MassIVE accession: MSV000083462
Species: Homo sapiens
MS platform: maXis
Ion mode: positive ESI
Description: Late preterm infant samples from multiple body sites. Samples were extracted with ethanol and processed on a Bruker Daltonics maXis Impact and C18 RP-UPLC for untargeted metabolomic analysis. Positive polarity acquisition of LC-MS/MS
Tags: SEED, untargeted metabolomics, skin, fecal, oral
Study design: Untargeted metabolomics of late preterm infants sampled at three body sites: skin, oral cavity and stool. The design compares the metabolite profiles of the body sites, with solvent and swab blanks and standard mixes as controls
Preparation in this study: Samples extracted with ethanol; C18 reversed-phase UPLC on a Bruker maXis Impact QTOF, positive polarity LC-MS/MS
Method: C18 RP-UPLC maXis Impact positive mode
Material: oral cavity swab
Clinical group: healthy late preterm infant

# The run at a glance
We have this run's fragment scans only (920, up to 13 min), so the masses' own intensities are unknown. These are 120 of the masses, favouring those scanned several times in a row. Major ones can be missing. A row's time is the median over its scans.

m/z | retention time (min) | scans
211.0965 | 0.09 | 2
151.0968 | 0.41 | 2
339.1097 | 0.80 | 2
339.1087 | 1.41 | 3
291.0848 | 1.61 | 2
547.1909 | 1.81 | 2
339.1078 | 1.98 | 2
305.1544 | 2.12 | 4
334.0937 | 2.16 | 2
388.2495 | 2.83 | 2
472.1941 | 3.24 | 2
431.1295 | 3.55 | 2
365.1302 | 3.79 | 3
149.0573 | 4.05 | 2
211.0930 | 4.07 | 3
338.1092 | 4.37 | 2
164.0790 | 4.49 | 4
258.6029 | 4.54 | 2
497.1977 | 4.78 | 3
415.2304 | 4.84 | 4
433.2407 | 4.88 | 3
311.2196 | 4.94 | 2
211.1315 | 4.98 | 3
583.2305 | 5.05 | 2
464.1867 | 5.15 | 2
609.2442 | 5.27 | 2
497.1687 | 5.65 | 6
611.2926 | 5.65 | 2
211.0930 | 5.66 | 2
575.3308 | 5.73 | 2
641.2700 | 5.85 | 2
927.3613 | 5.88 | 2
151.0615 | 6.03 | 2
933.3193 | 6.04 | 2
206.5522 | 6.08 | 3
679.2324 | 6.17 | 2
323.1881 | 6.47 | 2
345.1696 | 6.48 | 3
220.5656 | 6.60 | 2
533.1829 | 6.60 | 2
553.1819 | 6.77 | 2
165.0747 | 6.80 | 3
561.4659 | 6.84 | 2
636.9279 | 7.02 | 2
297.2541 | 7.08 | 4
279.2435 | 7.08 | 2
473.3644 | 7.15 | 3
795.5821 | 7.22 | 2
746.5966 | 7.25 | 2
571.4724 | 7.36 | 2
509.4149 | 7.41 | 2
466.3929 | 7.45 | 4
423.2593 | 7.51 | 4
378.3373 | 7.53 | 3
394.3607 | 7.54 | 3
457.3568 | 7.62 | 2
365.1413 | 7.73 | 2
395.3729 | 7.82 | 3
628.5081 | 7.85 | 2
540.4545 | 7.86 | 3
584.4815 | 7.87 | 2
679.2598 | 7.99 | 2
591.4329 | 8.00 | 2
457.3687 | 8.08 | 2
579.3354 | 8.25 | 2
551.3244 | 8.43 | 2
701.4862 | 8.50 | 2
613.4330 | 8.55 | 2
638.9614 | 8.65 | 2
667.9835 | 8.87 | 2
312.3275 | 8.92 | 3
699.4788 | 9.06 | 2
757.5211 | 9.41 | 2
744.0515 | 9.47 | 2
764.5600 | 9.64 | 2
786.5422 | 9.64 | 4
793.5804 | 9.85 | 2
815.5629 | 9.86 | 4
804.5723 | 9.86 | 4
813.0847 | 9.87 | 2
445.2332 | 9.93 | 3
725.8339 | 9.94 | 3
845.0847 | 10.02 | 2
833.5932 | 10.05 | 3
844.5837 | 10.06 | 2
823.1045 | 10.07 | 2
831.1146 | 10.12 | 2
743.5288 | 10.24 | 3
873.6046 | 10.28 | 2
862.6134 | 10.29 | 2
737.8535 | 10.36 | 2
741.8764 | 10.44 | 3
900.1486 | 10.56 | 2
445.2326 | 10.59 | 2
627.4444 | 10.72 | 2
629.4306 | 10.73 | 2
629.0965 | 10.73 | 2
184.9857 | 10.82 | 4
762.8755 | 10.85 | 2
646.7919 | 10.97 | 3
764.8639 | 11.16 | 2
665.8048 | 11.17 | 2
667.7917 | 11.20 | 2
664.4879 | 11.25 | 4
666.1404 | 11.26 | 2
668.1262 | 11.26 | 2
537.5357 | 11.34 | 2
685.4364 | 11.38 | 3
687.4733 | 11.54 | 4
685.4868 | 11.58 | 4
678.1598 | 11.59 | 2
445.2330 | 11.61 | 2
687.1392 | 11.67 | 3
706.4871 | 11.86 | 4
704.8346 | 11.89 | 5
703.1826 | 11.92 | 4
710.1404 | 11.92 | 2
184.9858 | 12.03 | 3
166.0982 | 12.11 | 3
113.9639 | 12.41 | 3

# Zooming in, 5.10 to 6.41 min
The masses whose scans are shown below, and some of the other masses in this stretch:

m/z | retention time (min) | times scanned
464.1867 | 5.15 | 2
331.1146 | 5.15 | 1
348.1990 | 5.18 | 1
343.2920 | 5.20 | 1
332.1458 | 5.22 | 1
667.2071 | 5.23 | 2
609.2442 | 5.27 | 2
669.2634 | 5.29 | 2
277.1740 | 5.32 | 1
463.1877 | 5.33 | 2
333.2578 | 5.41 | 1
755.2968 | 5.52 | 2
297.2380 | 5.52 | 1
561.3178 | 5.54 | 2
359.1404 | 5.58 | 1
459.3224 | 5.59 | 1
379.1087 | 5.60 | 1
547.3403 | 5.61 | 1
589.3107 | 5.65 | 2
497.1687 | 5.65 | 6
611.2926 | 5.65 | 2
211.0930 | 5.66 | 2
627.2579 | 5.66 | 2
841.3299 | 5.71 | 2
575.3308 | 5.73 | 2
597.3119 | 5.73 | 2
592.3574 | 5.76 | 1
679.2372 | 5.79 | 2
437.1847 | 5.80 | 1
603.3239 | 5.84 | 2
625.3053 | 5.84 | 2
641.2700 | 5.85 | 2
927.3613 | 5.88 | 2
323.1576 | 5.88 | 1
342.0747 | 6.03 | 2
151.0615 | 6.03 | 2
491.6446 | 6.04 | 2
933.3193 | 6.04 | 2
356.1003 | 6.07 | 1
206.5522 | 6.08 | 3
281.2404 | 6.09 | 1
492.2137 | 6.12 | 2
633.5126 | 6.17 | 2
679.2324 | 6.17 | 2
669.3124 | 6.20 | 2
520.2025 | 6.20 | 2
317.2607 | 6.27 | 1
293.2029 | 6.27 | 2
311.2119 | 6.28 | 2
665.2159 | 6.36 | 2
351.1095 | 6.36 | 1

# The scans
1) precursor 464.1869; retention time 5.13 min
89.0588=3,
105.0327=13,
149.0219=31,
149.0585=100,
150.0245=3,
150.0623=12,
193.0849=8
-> Ion C23H30NO9+, likely [M+NH4]+ of C23H26O9; structure open. This scan alone may not settle the call. Estimated probability 0.90.
Peak formulas, by exact mass: 105.0327 C7H5O+; 149.0219 C8H5O3+; 149.0585 C9H9O2+; 193.0849 C11H13O3+
Possible structures for C23H26O9 [M+NH4]+ (probability): O=C(OCCOCCOC(=O)c1ccccc1C(=O)OCCOCCO)c1ccccc1 (in silico) (7%); O=C(OCCOCCOCCOCCOC(=O)c1ccccc1C(=O)O)c1ccccc1 (in silico) (7%); other (86%)

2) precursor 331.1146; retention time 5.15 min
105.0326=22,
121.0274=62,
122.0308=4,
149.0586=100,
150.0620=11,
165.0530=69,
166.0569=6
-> Ion C18H19O6+, likely [M+H]+ of C18H18O6; structure open. Estimated probability 0.77. Likely class: Benzene and substituted derivatives.
Peak formulas, by exact mass: 105.0326 C7H5O+; 121.0274 C7H5O2+; 149.0586 C9H9O2+; 165.0530 C9H9O3+
Possible structures for C18H18O6 [M+H]+ (probability): O=C(OCCOCCOC(=O)c1ccc(O)cc1)c1ccccc1 (in silico) (16%); O=C(OCCOCCOC(=O)c1ccccc1O)c1ccccc1 (in silico) (3%); other (81%)

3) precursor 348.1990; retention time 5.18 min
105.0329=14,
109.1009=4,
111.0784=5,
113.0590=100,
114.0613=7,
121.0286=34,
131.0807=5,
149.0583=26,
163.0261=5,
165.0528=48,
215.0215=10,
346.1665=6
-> [M+NH4]+ of C16H26O7, probably Tetraethylene glycol dimethacrylate, C=C(C)C(=O)OCCOCCOCCOCCOC(=O)C(=C)C. Estimated probability 0.75.
Peak formulas, by exact mass: 105.0329 C7H5O+; 109.1009 C8H13+; 113.0590 C6H9O2+; 121.0286 C7H5O2+; 149.0583 C9H9O2+
Possible structures for C16H26O7 [M+NH4]+ (probability): Tetraethylene glycol dimethacrylate, C=C(C)C(=O)OCCOCCOCCOCCOC(=O)C(=C)C (75%); other (25%)

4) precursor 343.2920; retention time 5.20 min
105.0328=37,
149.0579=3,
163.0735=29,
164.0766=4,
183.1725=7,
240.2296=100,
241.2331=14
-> Composition C19H39N2O3+; not identified further. This scan alone may not settle the call. Some main peaks are unassigned, so the spectrum may be mixed.

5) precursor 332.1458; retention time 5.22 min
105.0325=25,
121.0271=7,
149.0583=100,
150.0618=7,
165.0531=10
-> [M+NH4]+ of C18H18O5; a weak lead is Diethylene glycol dibenzoate, O=C(OCCOCCOC(=O)c1ccccc1)c1ccccc1 or something close to it. Estimated probability 0.56.
Peak formulas, by exact mass: 105.0325 C7H5O+; 121.0271 C7H5O2+; 149.0583 C9H9O2+; 165.0531 C9H9O3+
Possible structures for C18H18O5 [M+NH4]+ (probability): Diethylene glycol dibenzoate, O=C(OCCOCCOC(=O)c1ccccc1)c1ccccc1 (35%); other (65%)

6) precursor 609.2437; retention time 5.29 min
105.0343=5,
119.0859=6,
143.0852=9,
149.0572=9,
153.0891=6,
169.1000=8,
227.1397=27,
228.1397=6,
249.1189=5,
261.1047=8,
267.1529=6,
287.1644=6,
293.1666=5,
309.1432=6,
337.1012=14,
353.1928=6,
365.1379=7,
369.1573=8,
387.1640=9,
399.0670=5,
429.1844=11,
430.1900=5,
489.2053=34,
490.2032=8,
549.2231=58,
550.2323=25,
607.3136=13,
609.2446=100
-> Losses from the precursor: C2H4O2 to 549.2231, C6H12O6 to 429.1844.

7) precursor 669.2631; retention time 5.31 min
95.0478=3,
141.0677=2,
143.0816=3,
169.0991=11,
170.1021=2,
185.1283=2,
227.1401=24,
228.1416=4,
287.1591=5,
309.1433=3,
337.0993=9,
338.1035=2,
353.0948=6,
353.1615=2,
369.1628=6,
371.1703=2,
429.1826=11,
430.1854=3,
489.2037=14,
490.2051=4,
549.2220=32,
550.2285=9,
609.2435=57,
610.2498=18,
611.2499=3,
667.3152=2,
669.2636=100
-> Losses from the precursor: C2H4O2 to 609.2435, C6H12O6 to 489.2037.

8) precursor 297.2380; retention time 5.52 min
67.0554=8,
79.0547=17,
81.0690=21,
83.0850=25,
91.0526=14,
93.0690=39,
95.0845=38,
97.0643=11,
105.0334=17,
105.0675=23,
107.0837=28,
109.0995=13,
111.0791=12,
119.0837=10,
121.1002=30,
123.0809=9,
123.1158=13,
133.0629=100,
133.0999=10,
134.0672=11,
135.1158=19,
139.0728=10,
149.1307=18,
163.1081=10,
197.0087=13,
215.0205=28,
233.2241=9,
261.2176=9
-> Small ions: 83.0850 C6H11+, 67.0554 C5H7+.

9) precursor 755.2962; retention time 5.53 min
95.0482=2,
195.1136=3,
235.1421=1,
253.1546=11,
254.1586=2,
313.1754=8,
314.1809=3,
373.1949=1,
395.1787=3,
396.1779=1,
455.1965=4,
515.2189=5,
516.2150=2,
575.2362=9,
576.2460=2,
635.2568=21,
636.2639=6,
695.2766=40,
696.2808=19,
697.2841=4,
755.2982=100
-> Losses from the precursor: C2H4O2 to 695.2766, C6H12O6 to 575.2362.

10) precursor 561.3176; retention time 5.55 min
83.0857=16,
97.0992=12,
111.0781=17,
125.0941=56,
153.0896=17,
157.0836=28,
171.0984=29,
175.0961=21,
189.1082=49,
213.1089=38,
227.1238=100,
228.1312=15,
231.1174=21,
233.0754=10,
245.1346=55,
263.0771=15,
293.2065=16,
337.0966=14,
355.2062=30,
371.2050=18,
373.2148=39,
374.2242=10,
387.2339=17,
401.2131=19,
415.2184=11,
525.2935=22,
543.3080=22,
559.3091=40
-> Losses from the precursor: H2O to 543.3080, 2 H2O to 525.2935. Small ions: 83.0857 C6H11+.

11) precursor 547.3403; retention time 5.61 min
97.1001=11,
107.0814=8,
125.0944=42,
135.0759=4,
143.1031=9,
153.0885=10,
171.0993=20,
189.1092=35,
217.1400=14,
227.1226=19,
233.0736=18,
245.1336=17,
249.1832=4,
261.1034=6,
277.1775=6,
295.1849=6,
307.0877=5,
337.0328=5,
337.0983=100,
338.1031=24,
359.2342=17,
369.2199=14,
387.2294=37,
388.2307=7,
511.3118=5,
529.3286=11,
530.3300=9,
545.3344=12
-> Losses from the precursor: H2O to 529.3286. Small ions: 97.1001 C7H13+.

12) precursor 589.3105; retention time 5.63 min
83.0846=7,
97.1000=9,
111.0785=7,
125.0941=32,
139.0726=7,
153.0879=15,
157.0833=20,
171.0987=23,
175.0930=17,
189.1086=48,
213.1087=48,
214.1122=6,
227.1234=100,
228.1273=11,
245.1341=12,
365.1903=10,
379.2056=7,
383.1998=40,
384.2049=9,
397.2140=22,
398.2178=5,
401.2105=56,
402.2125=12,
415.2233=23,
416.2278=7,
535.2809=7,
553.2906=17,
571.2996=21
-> Losses from the precursor: H2O to 571.2996, 2 H2O to 553.2906. Small ions: 97.1000 C7H13+, 83.0846 C6H11+.

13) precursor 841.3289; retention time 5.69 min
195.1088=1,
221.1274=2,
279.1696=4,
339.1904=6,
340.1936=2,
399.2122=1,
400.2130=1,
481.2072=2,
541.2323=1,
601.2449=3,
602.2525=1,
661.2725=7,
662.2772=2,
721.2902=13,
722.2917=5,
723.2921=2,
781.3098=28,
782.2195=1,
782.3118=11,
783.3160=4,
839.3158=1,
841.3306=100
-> Losses from the precursor: C2H4O2 to 781.3098, C6H12O6 to 661.2725.

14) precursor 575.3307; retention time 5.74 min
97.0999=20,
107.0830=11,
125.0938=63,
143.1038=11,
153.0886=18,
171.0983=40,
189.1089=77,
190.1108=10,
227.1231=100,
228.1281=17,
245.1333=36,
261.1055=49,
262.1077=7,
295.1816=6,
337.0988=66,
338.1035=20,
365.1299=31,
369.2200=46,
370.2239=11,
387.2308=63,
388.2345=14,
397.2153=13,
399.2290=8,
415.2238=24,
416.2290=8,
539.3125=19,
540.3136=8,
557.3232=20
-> Losses from the precursor: H2O to 557.3232, 2 H2O to 539.3125. Small ions: 97.0999 C7H13+.

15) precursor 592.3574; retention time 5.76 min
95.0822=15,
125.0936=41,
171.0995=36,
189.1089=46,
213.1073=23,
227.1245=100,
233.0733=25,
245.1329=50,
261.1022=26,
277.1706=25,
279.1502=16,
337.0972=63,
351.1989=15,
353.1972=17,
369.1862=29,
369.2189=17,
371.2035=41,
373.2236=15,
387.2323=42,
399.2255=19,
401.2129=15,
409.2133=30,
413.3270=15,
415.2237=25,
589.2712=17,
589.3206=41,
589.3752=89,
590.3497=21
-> No annotation.

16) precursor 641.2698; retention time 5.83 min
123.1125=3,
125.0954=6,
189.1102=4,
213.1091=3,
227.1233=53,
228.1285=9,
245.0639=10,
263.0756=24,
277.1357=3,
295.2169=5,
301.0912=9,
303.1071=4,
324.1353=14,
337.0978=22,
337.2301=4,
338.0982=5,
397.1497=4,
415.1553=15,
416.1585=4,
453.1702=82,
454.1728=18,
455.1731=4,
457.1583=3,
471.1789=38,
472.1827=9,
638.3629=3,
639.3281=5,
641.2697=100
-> Candidate ion formulas, none certain: C33H41N2O11+, score 0.19.

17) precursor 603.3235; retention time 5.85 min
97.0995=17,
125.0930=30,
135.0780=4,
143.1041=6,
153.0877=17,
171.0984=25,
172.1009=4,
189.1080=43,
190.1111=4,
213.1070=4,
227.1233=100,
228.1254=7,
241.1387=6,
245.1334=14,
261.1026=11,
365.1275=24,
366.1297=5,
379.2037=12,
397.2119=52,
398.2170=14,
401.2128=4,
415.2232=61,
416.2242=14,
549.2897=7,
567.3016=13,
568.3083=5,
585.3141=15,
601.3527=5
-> Losses from the precursor: H2O to 585.3141, 2 H2O to 567.3016. Small ions: 97.0995 C7H13+.

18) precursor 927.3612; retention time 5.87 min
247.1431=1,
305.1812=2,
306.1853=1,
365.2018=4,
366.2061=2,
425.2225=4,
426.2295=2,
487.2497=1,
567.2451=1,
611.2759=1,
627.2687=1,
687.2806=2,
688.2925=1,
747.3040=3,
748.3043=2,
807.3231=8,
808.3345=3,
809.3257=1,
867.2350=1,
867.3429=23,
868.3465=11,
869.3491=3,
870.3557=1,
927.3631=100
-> Losses from the precursor: C2H4O2 to 867.3429, C6H12O6 to 747.3040.

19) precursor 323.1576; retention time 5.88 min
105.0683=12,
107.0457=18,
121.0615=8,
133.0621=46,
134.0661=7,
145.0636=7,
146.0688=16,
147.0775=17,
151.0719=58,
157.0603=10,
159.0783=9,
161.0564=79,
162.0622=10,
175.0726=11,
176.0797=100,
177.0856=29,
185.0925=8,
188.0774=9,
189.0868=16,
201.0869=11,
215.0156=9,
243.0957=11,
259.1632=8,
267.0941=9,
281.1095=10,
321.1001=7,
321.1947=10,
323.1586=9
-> Ion formula probably C16H23N2O5+. The call may need more than this one scan. Estimated probability 0.55.
Peak formulas, by exact mass: 105.0683 C8H9+; 107.0457 C2H7N2O3+; 121.0615 C3H9N2O3+; 133.0621 C4H9N2O3+; 145.0636 C10H9O+; 147.0775 C5H11N2O3+; 151.0719 C4H11N2O4+; 157.0603 C6H9N2O3+; 159.0783 C6H11N2O3+; 161.0564 C5H9N2O4+; 175.0726 C6H11N2O4+; 185.0925 C8H13N2O3+; 189.0868 C7H13N2O4+; 201.0869 C8H13N2O4+; 243.0957 C10H15N2O5+ (loss of C6H8); 323.1586 C16H23N2O5+ (precursor)

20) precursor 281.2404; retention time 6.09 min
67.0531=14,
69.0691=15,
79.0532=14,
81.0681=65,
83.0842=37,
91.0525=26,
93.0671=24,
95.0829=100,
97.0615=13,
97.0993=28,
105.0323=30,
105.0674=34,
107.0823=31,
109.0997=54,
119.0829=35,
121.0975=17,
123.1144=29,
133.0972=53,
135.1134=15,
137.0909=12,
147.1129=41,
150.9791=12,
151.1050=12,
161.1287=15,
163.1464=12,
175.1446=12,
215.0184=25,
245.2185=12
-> Losses from the precursor: 2 H2O to 245.2185. Small ions: 69.0691 C5H9+.

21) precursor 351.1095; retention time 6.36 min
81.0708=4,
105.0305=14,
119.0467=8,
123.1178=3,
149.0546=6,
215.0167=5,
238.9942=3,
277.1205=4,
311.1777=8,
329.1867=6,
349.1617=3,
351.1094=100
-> Small ions: 123.1178 C9H15+, 81.0708 C6H9+.

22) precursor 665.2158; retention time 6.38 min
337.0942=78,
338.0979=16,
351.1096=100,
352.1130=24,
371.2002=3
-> Candidate ion formulas, none certain: C42H33O8+, score 0.18.

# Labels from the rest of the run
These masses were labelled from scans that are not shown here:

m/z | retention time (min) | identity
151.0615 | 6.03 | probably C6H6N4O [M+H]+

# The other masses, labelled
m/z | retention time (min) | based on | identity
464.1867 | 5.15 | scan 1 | probably C23H26O9 [M+NH4]+
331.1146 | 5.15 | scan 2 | probably C18H18O6 [M+H]+
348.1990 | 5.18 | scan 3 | likely Tetraethylene glycol dimethacrylate, C16H26O7 [M+NH4]+, usually a lab contaminant
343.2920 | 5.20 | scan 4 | probably C19H39N2O3+ (the spectrum may be mixed)
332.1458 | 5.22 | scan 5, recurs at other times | tentatively Diethylene glycol dibenzoate or an isomer, C18H18O5 [M+NH4]+, usually a lab contaminant (perhaps background, or a peak's tail)
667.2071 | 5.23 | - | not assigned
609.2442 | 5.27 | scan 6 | not assigned
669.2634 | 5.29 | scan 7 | not assigned
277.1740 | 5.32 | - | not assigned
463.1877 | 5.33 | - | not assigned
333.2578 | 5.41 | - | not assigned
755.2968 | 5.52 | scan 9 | not assigned
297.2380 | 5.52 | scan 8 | not assigned
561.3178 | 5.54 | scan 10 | not assigned
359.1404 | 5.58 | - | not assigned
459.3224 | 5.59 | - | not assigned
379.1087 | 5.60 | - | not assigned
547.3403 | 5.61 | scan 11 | not assigned
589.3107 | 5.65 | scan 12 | not assigned
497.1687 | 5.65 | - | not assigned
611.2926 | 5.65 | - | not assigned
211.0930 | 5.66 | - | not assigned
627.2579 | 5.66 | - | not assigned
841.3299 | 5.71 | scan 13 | not assigned
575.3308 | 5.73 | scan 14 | not assigned
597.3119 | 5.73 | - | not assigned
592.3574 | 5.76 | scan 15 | not assigned
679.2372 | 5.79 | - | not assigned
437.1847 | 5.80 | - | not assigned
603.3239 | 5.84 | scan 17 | not assigned
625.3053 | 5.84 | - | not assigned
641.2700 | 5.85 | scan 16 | not assigned
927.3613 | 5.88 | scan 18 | not assigned
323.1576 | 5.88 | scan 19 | tentatively C16H23N2O5+
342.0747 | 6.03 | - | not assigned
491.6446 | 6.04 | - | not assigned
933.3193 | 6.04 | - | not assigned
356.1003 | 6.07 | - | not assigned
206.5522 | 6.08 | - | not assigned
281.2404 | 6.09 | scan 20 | not assigned
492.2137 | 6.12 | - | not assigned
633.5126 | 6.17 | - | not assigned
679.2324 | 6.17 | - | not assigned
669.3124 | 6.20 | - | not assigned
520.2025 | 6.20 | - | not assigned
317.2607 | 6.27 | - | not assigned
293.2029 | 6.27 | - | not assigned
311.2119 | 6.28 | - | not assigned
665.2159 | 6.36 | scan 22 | not assigned
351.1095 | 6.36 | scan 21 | not assigned